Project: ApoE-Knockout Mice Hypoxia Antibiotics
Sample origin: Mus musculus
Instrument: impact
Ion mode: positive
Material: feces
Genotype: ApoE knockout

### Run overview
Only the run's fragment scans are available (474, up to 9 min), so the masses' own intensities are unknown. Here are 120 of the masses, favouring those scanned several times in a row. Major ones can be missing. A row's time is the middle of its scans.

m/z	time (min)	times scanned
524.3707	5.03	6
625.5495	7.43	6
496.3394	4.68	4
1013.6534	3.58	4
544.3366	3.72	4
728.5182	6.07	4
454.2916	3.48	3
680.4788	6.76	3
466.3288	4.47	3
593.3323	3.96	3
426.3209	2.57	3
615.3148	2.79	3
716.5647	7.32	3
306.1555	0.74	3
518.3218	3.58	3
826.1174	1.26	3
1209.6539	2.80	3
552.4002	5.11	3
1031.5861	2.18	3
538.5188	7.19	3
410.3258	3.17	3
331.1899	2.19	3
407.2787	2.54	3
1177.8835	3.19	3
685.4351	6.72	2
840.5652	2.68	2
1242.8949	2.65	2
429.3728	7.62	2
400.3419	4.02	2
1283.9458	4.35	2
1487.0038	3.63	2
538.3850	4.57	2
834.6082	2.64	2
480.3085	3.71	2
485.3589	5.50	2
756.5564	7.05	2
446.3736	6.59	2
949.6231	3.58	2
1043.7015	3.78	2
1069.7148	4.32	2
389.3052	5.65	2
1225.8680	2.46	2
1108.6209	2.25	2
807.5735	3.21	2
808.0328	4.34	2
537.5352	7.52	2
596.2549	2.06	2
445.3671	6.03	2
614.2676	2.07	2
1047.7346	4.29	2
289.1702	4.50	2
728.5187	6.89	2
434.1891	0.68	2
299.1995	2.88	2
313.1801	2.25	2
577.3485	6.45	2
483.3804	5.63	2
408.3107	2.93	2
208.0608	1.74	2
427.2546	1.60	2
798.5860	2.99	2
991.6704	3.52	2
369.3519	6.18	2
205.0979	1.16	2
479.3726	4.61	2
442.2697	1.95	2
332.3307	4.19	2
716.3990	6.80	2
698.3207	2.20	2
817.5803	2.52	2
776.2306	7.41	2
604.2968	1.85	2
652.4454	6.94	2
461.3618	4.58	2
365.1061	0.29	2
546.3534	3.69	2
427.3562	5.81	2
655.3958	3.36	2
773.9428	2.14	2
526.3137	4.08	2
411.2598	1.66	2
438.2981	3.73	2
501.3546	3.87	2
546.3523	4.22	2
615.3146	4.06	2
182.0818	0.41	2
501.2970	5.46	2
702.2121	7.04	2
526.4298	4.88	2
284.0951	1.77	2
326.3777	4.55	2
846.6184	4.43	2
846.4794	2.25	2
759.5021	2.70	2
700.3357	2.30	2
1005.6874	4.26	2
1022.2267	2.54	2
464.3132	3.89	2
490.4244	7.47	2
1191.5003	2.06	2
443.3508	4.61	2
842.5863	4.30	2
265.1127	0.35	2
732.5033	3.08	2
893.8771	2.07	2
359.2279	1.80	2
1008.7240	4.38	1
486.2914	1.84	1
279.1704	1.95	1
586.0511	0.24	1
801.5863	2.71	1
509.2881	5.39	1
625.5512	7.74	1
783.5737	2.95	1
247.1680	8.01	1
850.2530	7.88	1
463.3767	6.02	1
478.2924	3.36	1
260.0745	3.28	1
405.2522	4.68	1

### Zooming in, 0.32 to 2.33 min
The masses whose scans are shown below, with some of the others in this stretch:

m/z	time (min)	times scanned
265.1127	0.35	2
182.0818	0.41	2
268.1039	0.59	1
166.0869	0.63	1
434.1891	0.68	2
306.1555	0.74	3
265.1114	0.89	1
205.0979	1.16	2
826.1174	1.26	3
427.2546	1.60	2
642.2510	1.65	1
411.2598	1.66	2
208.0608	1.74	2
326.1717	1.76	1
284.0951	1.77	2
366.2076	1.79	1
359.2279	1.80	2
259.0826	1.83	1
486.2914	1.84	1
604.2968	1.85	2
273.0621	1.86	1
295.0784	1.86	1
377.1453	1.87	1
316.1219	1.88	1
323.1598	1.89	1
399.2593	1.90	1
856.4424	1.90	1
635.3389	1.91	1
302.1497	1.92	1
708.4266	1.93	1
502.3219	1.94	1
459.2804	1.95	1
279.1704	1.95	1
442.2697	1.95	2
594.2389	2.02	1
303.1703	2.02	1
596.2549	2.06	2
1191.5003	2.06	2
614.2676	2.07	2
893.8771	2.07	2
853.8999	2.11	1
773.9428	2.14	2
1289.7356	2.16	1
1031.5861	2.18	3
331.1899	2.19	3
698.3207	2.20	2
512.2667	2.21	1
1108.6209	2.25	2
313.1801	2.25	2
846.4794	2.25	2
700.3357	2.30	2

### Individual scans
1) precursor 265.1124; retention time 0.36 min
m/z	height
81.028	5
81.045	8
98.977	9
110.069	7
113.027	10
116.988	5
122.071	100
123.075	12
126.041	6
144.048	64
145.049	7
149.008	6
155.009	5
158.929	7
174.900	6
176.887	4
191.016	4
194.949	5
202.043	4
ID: Composition C12H17N4OS+; not identified further. Confidence 0.98.
Peaks: 202.043 = C10H8N3S+ | 144.048 = C6H10NOS+ | 122.071 = C6H8N3+ | 81.045 = C4H5N2+

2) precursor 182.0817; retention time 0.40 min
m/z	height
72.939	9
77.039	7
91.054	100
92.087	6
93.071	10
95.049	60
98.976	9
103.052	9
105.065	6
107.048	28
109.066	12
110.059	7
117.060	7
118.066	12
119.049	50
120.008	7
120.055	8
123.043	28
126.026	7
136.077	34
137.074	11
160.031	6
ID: [M+H]+ of C9H11NO3. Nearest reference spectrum Tyrosine, NC(Cc1ccc(O)cc1)C(=O)O; the fit is partial, so an isomer is as likely.
Peaks: 136.077 = C8H10NO+ (loss of CH2O2) | 123.043 = C7H7O2+ (loss of C2H5NO) | 119.049 = C8H7O+ (loss of CH5NO2) | 109.066 = C7H9O+ (loss of C2H3NO2) | 95.049 = C6H7O+ (loss of C3H5NO2) | 91.054 = C7H7+ (loss of C2H5NO3) | 77.039 = C6H5+

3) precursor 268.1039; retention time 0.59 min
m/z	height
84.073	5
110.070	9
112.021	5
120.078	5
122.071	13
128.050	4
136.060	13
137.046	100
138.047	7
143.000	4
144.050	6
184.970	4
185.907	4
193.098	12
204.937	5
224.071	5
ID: Ion C10H14N5O4+, likely [M+H]+ of C10H13N5O4; structure open. Confidence 0.81.
Peaks: 137.046 = C5H5N4O+ | 136.060 = C4H10NO4+ | 122.071 = C6H8N3+

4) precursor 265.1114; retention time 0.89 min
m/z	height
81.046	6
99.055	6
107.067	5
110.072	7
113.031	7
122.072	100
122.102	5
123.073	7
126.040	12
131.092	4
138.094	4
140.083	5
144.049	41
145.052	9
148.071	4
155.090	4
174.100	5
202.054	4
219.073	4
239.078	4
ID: Composition C12H17N4OS+; not identified further. Confidence 1.00. Likely class: Diazines.
Peaks: 155.090 = C9H15S+ | 140.083 = C6H10N3O+ | 131.092 = C4H11N4O+ | 122.072 = C6H8N3+ | 110.072 = C5H8N3+ | 99.055 = C4H7N2O+

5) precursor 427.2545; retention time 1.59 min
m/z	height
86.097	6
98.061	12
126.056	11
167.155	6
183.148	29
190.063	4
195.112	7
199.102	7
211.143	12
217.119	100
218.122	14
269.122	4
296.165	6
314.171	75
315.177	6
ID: Ion C20H35N4O6+, likely [M+H]+ of C20H34N4O6; structure open. Confidence 0.95.
Peaks: 314.171 = C14H24N3O5+ | 296.165 = C19H22NO2+ | 217.119 = C9H17N2O4+ | 199.102 = C4H15N4O5+ | 195.112 = C10H15N2O2+ | 183.148 = C10H19N2O+ | 167.155 = C10H19N2+ | 126.056 = C6H8NO2+ | 98.061 = C5H8NO+ | 86.097 = C5H12N+
Ranked candidates for C20H34N4O6 [M+H]+: 12% CC(C)CC(N)C(=O)N1CCCC1C(=O)N1CCCC1C(=O)NC(C(=O)O)C(C)O (in silico) | 8% CCC(C)C(N)C(=O)N1CCCC1C(=O)N1CCCC1C(=O)NC(C(=O)O)C(C)O (in silico) | 80% none of these

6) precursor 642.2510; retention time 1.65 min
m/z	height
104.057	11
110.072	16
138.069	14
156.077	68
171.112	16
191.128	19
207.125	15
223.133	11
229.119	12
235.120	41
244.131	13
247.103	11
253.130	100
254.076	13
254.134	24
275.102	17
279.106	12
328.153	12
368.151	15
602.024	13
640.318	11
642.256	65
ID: Ion formula probably C29H36N7O10+. Confidence 0.56.
Peaks: 642.256 = C29H36N7O10+ precursor | 275.102 = C14H15N2O4+ | 254.076 = C10H12N3O5+ | 235.120 = C11H15N4O2+ | 223.133 = C13H19O3+ | 156.077 = C6H10N3O2+ | 110.072 = C5H8N3+
Ranked candidates for C29H35N7O10 [M+H]+: 12% O=C(O)CC(NC(=O)C1CCC(=O)N1)C(=O)NC(Cc1ccc(O)cc1)C(=O)N1CCCC1C(=O)NC(Cc1cnc[nH]1)C(=O)O (in silico) | 88% none of these

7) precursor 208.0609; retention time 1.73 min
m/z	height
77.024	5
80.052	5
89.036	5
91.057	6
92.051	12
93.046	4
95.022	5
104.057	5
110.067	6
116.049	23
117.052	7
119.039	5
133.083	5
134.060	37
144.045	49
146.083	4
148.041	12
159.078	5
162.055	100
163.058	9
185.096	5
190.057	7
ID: Ion C10H10NO4+, likely [M+H]+ of C10H9NO4; structure open. Confidence 0.95.
Peaks: 162.055 = C9H8NO2+ (loss of CH2O2) | 144.045 = C9H6NO+ (loss of CH2O2 + H2O) | 134.060 = C8H8NO+ (loss of C2H2O3) | 116.049 = C8H6N+ (loss of C2H4O4) | 92.051 = C6H6N+ | 77.024 = C2H5O3+
Ranked candidates for C10H9NO4 [M+H]+: 14% 2-(7-hydroxy-2-oxo-1,3-dihydroindol-3-yl)acetic acid, O=C(O)CC1C(=O)Nc2c(O)cccc21 | 5% 2-(6-hydroxy-2-oxo-1,3-dihydroindol-3-yl)acetic acid, O=C(O)CC1C(=O)Nc2cc(O)ccc21 | 3% 2-(5-hydroxy-2-oxo-1,3-dihydroindol-3-yl)acetic acid, O=C(O)CC1C(=O)Nc2ccc(O)cc21 (in silico) | 78% none of these

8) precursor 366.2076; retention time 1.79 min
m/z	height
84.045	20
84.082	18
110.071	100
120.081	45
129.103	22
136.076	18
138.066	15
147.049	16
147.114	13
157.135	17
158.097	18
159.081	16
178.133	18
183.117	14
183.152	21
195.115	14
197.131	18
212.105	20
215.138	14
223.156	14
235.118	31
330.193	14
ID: By mass alone: 158.097 C11H12N+, 157.135 C8H17N2O+, 129.103 C6H13N2O+, 120.081 C8H10N+, 84.045 C4H6NO+. Often a marker: 120.081 (phenylalanine immonium), 84.045 (glutamate or glutamine fragment); isomers are possible. No confident formula. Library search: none.

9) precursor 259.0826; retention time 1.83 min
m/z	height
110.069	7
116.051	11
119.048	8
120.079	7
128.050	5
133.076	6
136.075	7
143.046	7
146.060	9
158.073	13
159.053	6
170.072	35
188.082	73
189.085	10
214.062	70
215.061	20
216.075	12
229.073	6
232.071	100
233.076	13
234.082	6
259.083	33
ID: Ion C12H11N4O3+, likely [M+H]+ of C12H10N4O3; structure open. Confidence 0.95. Likely class: Pteridines and derivatives.
Peaks: 259.083 = C12H11N4O3+ precursor | 232.071 = C11H10N3O3+ (loss of HCN) | 229.073 = C11H9N4O2+ (loss of CH2O) | 214.062 = C11H8N3O2+ (loss of CH3NO) | 188.082 = C10H10N3O+ (loss of C2HNO2) | 170.072 = C10H8N3+ (loss of C2H3NO3) | 146.060 = C9H8NO+ | 143.046 = C5H7N2O3+ | 133.076 = C8H9N2+ | 128.050 = C9H6N+ | 119.048 = C8H7O+
Ranked candidates for C12H10N4O3 [M+H]+: 30% 11-hydroxylumichrome, Cc1cc2nc3[nH]c(=O)[nH]c(=O)c3nc2cc1CO | 6% 8-(hydroxymethyl)-7-methyl-1H-benzo[g]pteridine-2,4-dione, Cc1cc2nc3c(=O)[nH]c(=O)nc-3[nH]c2cc1CO (in silico) | 64% none of these

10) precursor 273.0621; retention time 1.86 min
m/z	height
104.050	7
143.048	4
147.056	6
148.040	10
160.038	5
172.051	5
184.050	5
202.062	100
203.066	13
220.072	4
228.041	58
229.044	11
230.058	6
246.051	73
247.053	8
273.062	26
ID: Ion C12H9N4O4+, likely [M+H]+ of C12H8N4O4; structure open. Confidence 0.99.
Peaks: 273.062 = C12H9N4O4+ precursor | 246.051 = C11H8N3O4+ (loss of HCN) | 230.058 = C11H8N3O3+ (loss of HNCO) | 228.041 = C11H6N3O3+ (loss of CH3NO) | 202.062 = C10H8N3O2+ (loss of C2HNO2) | 184.050 = C10H6N3O+ (loss of C2H3NO3) | 172.051 = C9H6N3O+ | 148.040 = C8H6NO2+ | 147.056 = C8H7N2O+ | 104.050 = C7H6N+
Ranked candidates for C12H8N4O4 [M+H]+: 25% 10-methyl-2,4-dioxobenzo[g]pteridine-7-carboxylic acid, Cn1c2nc(=O)[nH]c(=O)c-2nc2cc(C(=O)O)ccc21 | 18% 7-methyl-2,4-dioxo-1H-benzo[g]pteridine-8-carboxylic acid, Cc1cc2nc3c(=O)[nH]c(=O)[nH]c3nc2cc1C(=O)O | 11% 8-methyl-2,4-dioxo-1H-benzo[g]pteridine-7-carboxylic acid, Cc1cc2nc3[nH]c(=O)[nH]c(=O)c3nc2cc1C(=O)O | 5% 4-(2,6-dioxo-3,5-dihydropurin-8-yl)benzoic acid, O=C1NC(=O)C2N=C(c3ccc(C(=O)O)cc3)N=C2N1 | 41% none of these

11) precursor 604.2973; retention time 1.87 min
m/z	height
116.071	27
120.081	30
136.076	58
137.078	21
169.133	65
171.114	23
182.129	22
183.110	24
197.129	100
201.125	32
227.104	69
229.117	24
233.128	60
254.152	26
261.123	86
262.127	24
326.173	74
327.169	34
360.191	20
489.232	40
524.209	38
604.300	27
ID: Tentatively beta-casochemotide-1, CC(C)C(NC(=O)C1CCCN1C(=O)C(N)Cc1ccc(O)cc1)C(=O)NC(CCC(=O)O)C(=O)N1CCCC1C(=O)O or a related isomer (C29H41N5O9, [M+H]+). Confidence 0.68.
Peaks: 604.300 = C29H42N5O9+ precursor | 489.232 = C24H33N4O7+ | 261.123 = C14H17N2O3+ | 233.128 = C13H17N2O2+ | 227.104 = C10H15N2O4+ | 201.125 = C12H15N3+• | 197.129 = C10H17N2O2+ | 183.110 = C4H15N4O4+ | 182.129 = C9H16N3O+ | 171.114 = C8H15N2O2+ | 169.133 = C9H17N2O+ | 136.076 = C8H10NO+ | 120.081 = C8H10N+ | 116.071 = C5H10NO2+

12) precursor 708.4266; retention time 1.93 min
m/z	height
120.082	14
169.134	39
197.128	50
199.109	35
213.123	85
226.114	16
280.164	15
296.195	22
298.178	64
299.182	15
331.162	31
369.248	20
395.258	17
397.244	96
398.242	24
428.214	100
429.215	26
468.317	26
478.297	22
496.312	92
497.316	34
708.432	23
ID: Likely CC(C)C(NC(=O)C(NC(=O)C1CCCN1C(=O)C(N)C(C)O)C(C)C)C(=O)NC(C(=O)N1CCCC1C(=O)N1CCCC1C(=O)O)C(C)C or a close isomer (C34H57N7O9, [M+H]+). Confidence 0.74.
Peaks: 708.432 = C34H58N7O9+ precursor | 478.297 = C19H40N7O7+ | 428.214 = C18H30N5O7+ | 331.162 = C13H23N4O6+ | 226.114 = C5H16N5O5+ | 213.123 = C10H17N2O3+ | 199.109 = C9H15N2O3+ | 197.128 = C10H17N2O2+ | 169.134 = C9H17N2O+ | 120.082 = C8H10N+

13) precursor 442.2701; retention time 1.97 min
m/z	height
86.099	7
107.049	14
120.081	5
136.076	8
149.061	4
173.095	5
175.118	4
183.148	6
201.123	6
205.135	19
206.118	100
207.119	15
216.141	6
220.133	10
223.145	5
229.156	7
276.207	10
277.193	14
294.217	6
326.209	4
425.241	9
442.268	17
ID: Ion C25H36N3O4+, likely [M+H]+ of C25H35N3O4; structure open. Confidence 0.83.
Peaks: 442.268 = C25H36N3O4+ precursor | 425.241 = C25H33N2O4+ (loss of NH3) | 326.209 = C16H28N3O4+ | 294.217 = C16H28N3O2+ | 277.193 = C16H25N2O2+ | 276.207 = C16H26N3O+ | 229.156 = C11H21N2O3+ | 223.145 = C12H19N2O2+ | 220.133 = C13H18NO2+ | 206.118 = C12H16NO2+ | 205.135 = C12H17N2O+ | 201.123 = C9H17N2O3+ | 149.061 = C9H9O2+ | 136.076 = C8H10NO+ | 120.081 = C8H10N+ | 107.049 = C7H7O+
Ranked candidates for C25H35N3O4 [M+H]+: 11% NCCCCN(CCCNC(=O)CCc1ccc(O)cc1)C(=O)CCc1ccc(O)cc1 (in silico) | 5% O=C(CCc1ccc(O)cc1)NCCCCNCCCNC(=O)CCc1ccc(O)cc1 (in silico) | 84% none of these

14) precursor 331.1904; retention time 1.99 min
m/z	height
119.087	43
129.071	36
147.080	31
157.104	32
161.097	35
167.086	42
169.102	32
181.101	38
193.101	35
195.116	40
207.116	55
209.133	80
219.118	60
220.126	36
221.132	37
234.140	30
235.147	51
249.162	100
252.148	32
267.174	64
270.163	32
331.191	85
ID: Composition C20H27O4+; not identified further. Confidence 0.99.
Peaks: 331.191 = C20H27O4+ precursor | 270.163 = C18H22O2+• | 267.174 = C19H23O+ (loss of CH2O2 + H2O) | 235.147 = C18H19+ | 234.140 = C18H18+• | 221.132 = C17H17+ | 220.126 = C17H16+• | 219.118 = C17H15+ | 209.133 = C16H17+ | 195.116 = C15H15+ | 181.101 = C14H13+ | 169.102 = C13H13+ | 167.086 = C13H11+ | 161.097 = C11H13O+ | 147.080 = C10H11O+ | 129.071 = C10H9+ | 119.087 = C9H11+

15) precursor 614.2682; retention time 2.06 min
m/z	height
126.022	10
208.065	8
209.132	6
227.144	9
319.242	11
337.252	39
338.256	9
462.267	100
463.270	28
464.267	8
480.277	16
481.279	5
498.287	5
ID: Ion formula probably C26H48NO11S2+. This ion alone may not settle the call. Confidence 0.54.
Peaks: 337.252 = C24H33O+ | 319.242 = C24H31+ | 227.144 = C16H19O+ | 209.132 = C16H17+ | 208.065 = C7H14NO4S+ | 126.022 = C2H8NO3S+

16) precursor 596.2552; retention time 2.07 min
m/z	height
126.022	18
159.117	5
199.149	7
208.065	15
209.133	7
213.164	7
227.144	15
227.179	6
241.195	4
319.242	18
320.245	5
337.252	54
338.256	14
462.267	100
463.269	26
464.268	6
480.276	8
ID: Tentatively 3-Sulfocholyltaurine, CC(CCC(=O)NCCS(=O)(=O)O)C1CCC2C3C(O)CC4CC(OS(=O)(=O)O)CCC4(C)C3CC(O)C12C or a related isomer (C26H45NO10S2, [M+H]+). Confidence 0.53.
Peaks: 337.252 = C24H33O+ | 319.242 = C24H31+ | 241.195 = C18H25+ | 227.179 = C17H23+ | 227.144 = C16H19O+ | 213.164 = C16H21+ | 209.133 = C16H17+ | 208.065 = C7H14NO4S+ | 199.149 = C15H19+ | 159.117 = C12H15+ | 126.022 = C2H8NO3S+
Ranked candidates for C26H45NO10S2 [M+H]+: 40% 3-Sulfocholyltaurine, CC(CCC(=O)NCCS(=O)(=O)O)C1CCC2C3C(O)CC4CC(OS(=O)(=O)O)CCC4(C)C3CC(O)C12C | 13% CC(CCC(=O)NCCS(=O)(=O)O)C1CCC2C3C(OS(=O)(=O)O)CC4CC(O)CCC4(C)C3CC(O)C12C | 6% CC(CCC(=O)NCCS(=O)(=O)O)C1CCC2C3C(OS(=O)(=O)O)C(O)C4CC(O)CCC4(C)C3CCC12C | 41% none of these

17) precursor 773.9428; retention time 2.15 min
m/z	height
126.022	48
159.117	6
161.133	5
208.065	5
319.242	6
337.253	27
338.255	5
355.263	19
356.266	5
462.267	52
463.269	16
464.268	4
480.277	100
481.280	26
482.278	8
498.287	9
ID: By mass alone: 161.133 C12H17+, 159.117 C12H15+. No confident formula. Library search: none.

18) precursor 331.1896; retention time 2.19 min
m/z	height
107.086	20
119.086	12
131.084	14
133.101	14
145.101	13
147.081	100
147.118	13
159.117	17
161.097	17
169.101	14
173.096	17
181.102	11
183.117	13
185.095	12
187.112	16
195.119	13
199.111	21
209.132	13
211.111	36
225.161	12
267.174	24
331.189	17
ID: Composition C20H27O4+; not identified further. Confidence 1.00.
Peaks: 331.189 = C20H27O4+ precursor | 267.174 = C19H23O+ (loss of CH2O2 + H2O) | 211.111 = C15H15O+ | 209.132 = C16H17+ | 199.111 = C14H15O+ | 187.112 = C13H15O+ | 185.095 = C13H13O+ | 183.117 = C14H15+ | 181.102 = C14H13+ | 173.096 = C12H13O+ | 169.101 = C13H13+ | 161.097 = C11H13O+ | 159.117 = C12H15+ | 147.118 = C11H15+ | 147.081 = C10H11O+ | 145.101 = C11H13+ | 133.101 = C10H13+ | 119.086 = C9H11+ | 107.086 = C8H11+

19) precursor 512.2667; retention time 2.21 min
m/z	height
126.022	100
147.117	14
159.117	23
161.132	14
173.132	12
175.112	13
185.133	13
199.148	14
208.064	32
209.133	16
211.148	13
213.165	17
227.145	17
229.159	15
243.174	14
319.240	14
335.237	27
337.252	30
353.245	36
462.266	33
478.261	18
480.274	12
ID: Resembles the [M+H-H2O]+ spectrum of taurohyocholic acid (CC(CCC(=O)NCCS(=O)(=O)O)C1CCC2C3C(O)C(O)C4CC(O)CCC4(C)C3CCC12C, m/z 498.2884); the precursor differs by +O -H2. 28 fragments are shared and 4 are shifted. Ion formula C26H42NO7S+. Treat the relationship as a lead only.
Peaks: 337.252 = C24H33O+ | 319.240 = C24H31+ | 229.159 = C16H21O+ | 213.165 = C16H21+ | 211.148 = C16H19+ | 209.133 = C16H17+ | 208.064 = C7H14NO4S+ | 199.148 = C15H19+ | 185.133 = C14H17+ | 175.112 = C12H15O+ | 173.132 = C13H17+ | 161.132 = C12H17+ | 159.117 = C12H15+ | 147.117 = C11H15+ | 126.022 = C2H8NO3S+

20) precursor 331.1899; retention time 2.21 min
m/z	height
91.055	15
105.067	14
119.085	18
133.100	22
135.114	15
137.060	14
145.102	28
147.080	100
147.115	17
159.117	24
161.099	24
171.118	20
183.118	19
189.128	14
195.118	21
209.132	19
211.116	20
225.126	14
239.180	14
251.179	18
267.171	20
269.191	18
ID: Ion C20H27O4+, likely [M+H]+ of C20H26O4; structure open. Confidence 0.82.
Peaks: 269.191 = C19H25O+ (loss of CH2O3) | 251.179 = C19H23+ (loss of CH4O4) | 239.180 = C18H23+ (loss of C2H4O4) | 209.132 = C16H17+ | 195.118 = C15H15+ | 189.128 = C13H17O+ | 183.118 = C14H15+ | 171.118 = C13H15+ | 159.117 = C12H15+ | 147.080 = C10H11O+ | 145.102 = C11H13+ | 137.060 = C8H9O2+ | 119.085 = C9H11+ | 91.055 = C7H7+
Ranked candidates for C20H26O4 [M+H]+: 6% Momilactone B, C=CC1(C)CCC2C(=CC3OC(=O)C4(C)C3C23CCC4(O)OC3)C1 | 6% Hawaiinolide B, C=CC1=CCC2C(CC(=O)C3(O)C2(C)CCC2OC(=O)C23C)C1C | 88% none of these

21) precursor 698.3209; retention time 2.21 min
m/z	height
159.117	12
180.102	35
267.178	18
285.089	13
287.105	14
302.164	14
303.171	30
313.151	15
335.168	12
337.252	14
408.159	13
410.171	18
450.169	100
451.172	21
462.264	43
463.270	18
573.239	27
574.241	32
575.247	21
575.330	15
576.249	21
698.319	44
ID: Ion C35H48N5O8S+, likely [M+H]+ of C35H47N5O8S; structure open. This scan alone may not settle the call. Confidence 0.79.
Peaks: 698.319 = C35H48N5O8S+ precursor | 335.168 = C19H27O3S+ | 303.171 = C17H23N2O3+ | 267.178 = C16H27OS+ | 180.102 = C10H14NO2+ | 159.117 = C12H15+

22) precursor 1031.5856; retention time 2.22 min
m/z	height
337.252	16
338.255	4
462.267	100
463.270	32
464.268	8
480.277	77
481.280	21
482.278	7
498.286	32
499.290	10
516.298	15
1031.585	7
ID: Composition C52H91N2O14S2+; not identified further. Confidence 1.00.

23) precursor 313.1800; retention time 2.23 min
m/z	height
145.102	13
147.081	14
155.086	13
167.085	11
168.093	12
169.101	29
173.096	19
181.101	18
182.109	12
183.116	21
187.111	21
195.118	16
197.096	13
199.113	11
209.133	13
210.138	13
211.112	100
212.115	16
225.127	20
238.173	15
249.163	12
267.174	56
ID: Appears at about the same time as scan 20, and the two masses fit one molecule, C20H26O4, as [M+H]+ there and [M+H-H2O]+ here. That would make the ion C20H25O3+.
Peaks: 267.174 = C19H23O+ (loss of CH2O2) | 225.127 = C16H17O+ (loss of C4H8O2) | 211.112 = C15H15O+ | 209.133 = C16H17+ | 199.113 = C14H15O+ | 197.096 = C14H13O+ | 195.118 = C15H15+ | 187.111 = C13H15O+ | 183.116 = C14H15+ | 182.109 = C14H14+• | 181.101 = C14H13+ | 173.096 = C12H13O+ | 169.101 = C13H13+ | 168.093 = C13H12+• | 167.085 = C13H11+ | 155.086 = C12H11+ | 147.081 = C10H11O+ | 145.102 = C11H13+

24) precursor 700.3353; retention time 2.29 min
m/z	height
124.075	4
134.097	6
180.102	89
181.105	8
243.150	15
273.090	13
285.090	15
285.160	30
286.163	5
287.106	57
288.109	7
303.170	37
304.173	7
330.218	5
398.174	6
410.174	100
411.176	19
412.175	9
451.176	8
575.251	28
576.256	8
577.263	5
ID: Ion C35H50N5O8S+, likely [M+H]+ of C35H49N5O8S; structure open. Confidence 0.92. Likely class: Tetrapyrroles and derivatives.
Peaks: 451.176 = C26H27O7+ | 330.218 = C19H28N3O2+ | 303.170 = C17H23N2O3+ | 243.150 = C15H19N2O+ | 180.102 = C10H14NO2+ | 134.097 = C9H12N+ | 124.075 = C7H10NO+
Ranked candidates for C35H49N5O8S [M+H]+: 6% CCC1=C(C)C(Cc2[nH]c(Cc3[nH]c(CC4NC(=O)C(C)=C4CC)c(C)c3CCC(=O)O)c(CCC(=O)NCCS(=O)(=O)O)c2C)NC1=O (in silico) | 5% CCC1=C(C)C(Cc2[nH]c(Cc3[nH]c(CC4NC(=O)C(C)=C4CC)c(C)c3CCC(=O)NCCS(=O)(=O)O)c(CCC(=O)O)c2C)NC1=O (in silico) | 89% none of these

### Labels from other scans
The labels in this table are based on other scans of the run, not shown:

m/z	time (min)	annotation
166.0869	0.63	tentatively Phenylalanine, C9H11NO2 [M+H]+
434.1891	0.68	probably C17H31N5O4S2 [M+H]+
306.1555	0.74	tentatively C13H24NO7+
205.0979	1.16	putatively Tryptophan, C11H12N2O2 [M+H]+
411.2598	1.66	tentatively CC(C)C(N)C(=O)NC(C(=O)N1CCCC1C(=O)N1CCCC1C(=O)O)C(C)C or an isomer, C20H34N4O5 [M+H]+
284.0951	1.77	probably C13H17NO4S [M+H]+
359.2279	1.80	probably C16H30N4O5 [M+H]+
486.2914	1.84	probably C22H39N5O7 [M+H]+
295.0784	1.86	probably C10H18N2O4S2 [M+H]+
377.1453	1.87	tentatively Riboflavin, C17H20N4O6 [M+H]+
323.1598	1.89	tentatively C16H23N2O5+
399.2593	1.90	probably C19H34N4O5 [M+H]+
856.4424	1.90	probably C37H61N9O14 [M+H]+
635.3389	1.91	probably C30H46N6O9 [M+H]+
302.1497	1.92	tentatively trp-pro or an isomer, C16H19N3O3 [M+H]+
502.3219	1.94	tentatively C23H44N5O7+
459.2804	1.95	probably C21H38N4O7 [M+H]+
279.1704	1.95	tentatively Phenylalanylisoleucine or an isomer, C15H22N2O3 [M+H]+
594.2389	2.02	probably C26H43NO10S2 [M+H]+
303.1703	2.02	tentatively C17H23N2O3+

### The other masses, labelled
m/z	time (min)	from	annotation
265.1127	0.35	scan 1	C12H17N4OS+
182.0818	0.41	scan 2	tentatively Tyrosine or an isomer, C9H11NO3 [M+H]+
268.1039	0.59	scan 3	probably C10H13N5O4 [M+H]+
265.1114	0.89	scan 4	C12H17N4OS+
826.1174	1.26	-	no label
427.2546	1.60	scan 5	probably C20H34N4O6 [M+H]+
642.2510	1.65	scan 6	tentatively C29H36N7O10+
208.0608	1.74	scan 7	probably C10H9NO4 [M+H]+
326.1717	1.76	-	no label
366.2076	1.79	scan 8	no label
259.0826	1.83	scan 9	probably C12H10N4O3 [M+H]+
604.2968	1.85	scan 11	tentatively beta-casochemotide-1 or an isomer, C29H41N5O9 [M+H]+
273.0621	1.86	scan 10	probably C12H8N4O4 [M+H]+
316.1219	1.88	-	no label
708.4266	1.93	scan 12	likely CC(C)C(NC(=O)C(NC(=O)C1CCCN1C(=O)C(N)C(C)O)C(C)C)C(=O)NC(C(=O)N1CCCC1C(=O)N1CCCC1C(=O)O)C(C)C or an isomer, C34H57N7O9 [M+H]+
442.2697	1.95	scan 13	probably C25H35N3O4 [M+H]+
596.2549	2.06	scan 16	tentatively 3-Sulfocholyltaurine or an isomer, C26H45NO10S2 [M+H]+
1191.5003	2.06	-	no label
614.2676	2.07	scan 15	tentatively C26H48NO11S2+
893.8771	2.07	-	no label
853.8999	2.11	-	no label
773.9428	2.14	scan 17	no label
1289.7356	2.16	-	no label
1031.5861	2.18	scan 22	C52H91N2O14S2+
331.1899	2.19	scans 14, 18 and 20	probably C20H26O4 [M+H]+
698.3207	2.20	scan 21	probably C35H47N5O8S [M+H]+
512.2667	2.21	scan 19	C26H42NO7S+
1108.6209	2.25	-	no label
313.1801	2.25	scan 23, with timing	probably [M+H-H2O]+ of the molecule that gives 331.1899 (C20H26O4)
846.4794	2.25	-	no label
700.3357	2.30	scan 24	probably C35H49N5O8S [M+H]+

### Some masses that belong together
- At 2.19 min, 2 masses probably come from one molecule, C20H26O4: 331.1899 [M+H]+ and 313.1801 [M+H-H2O]+.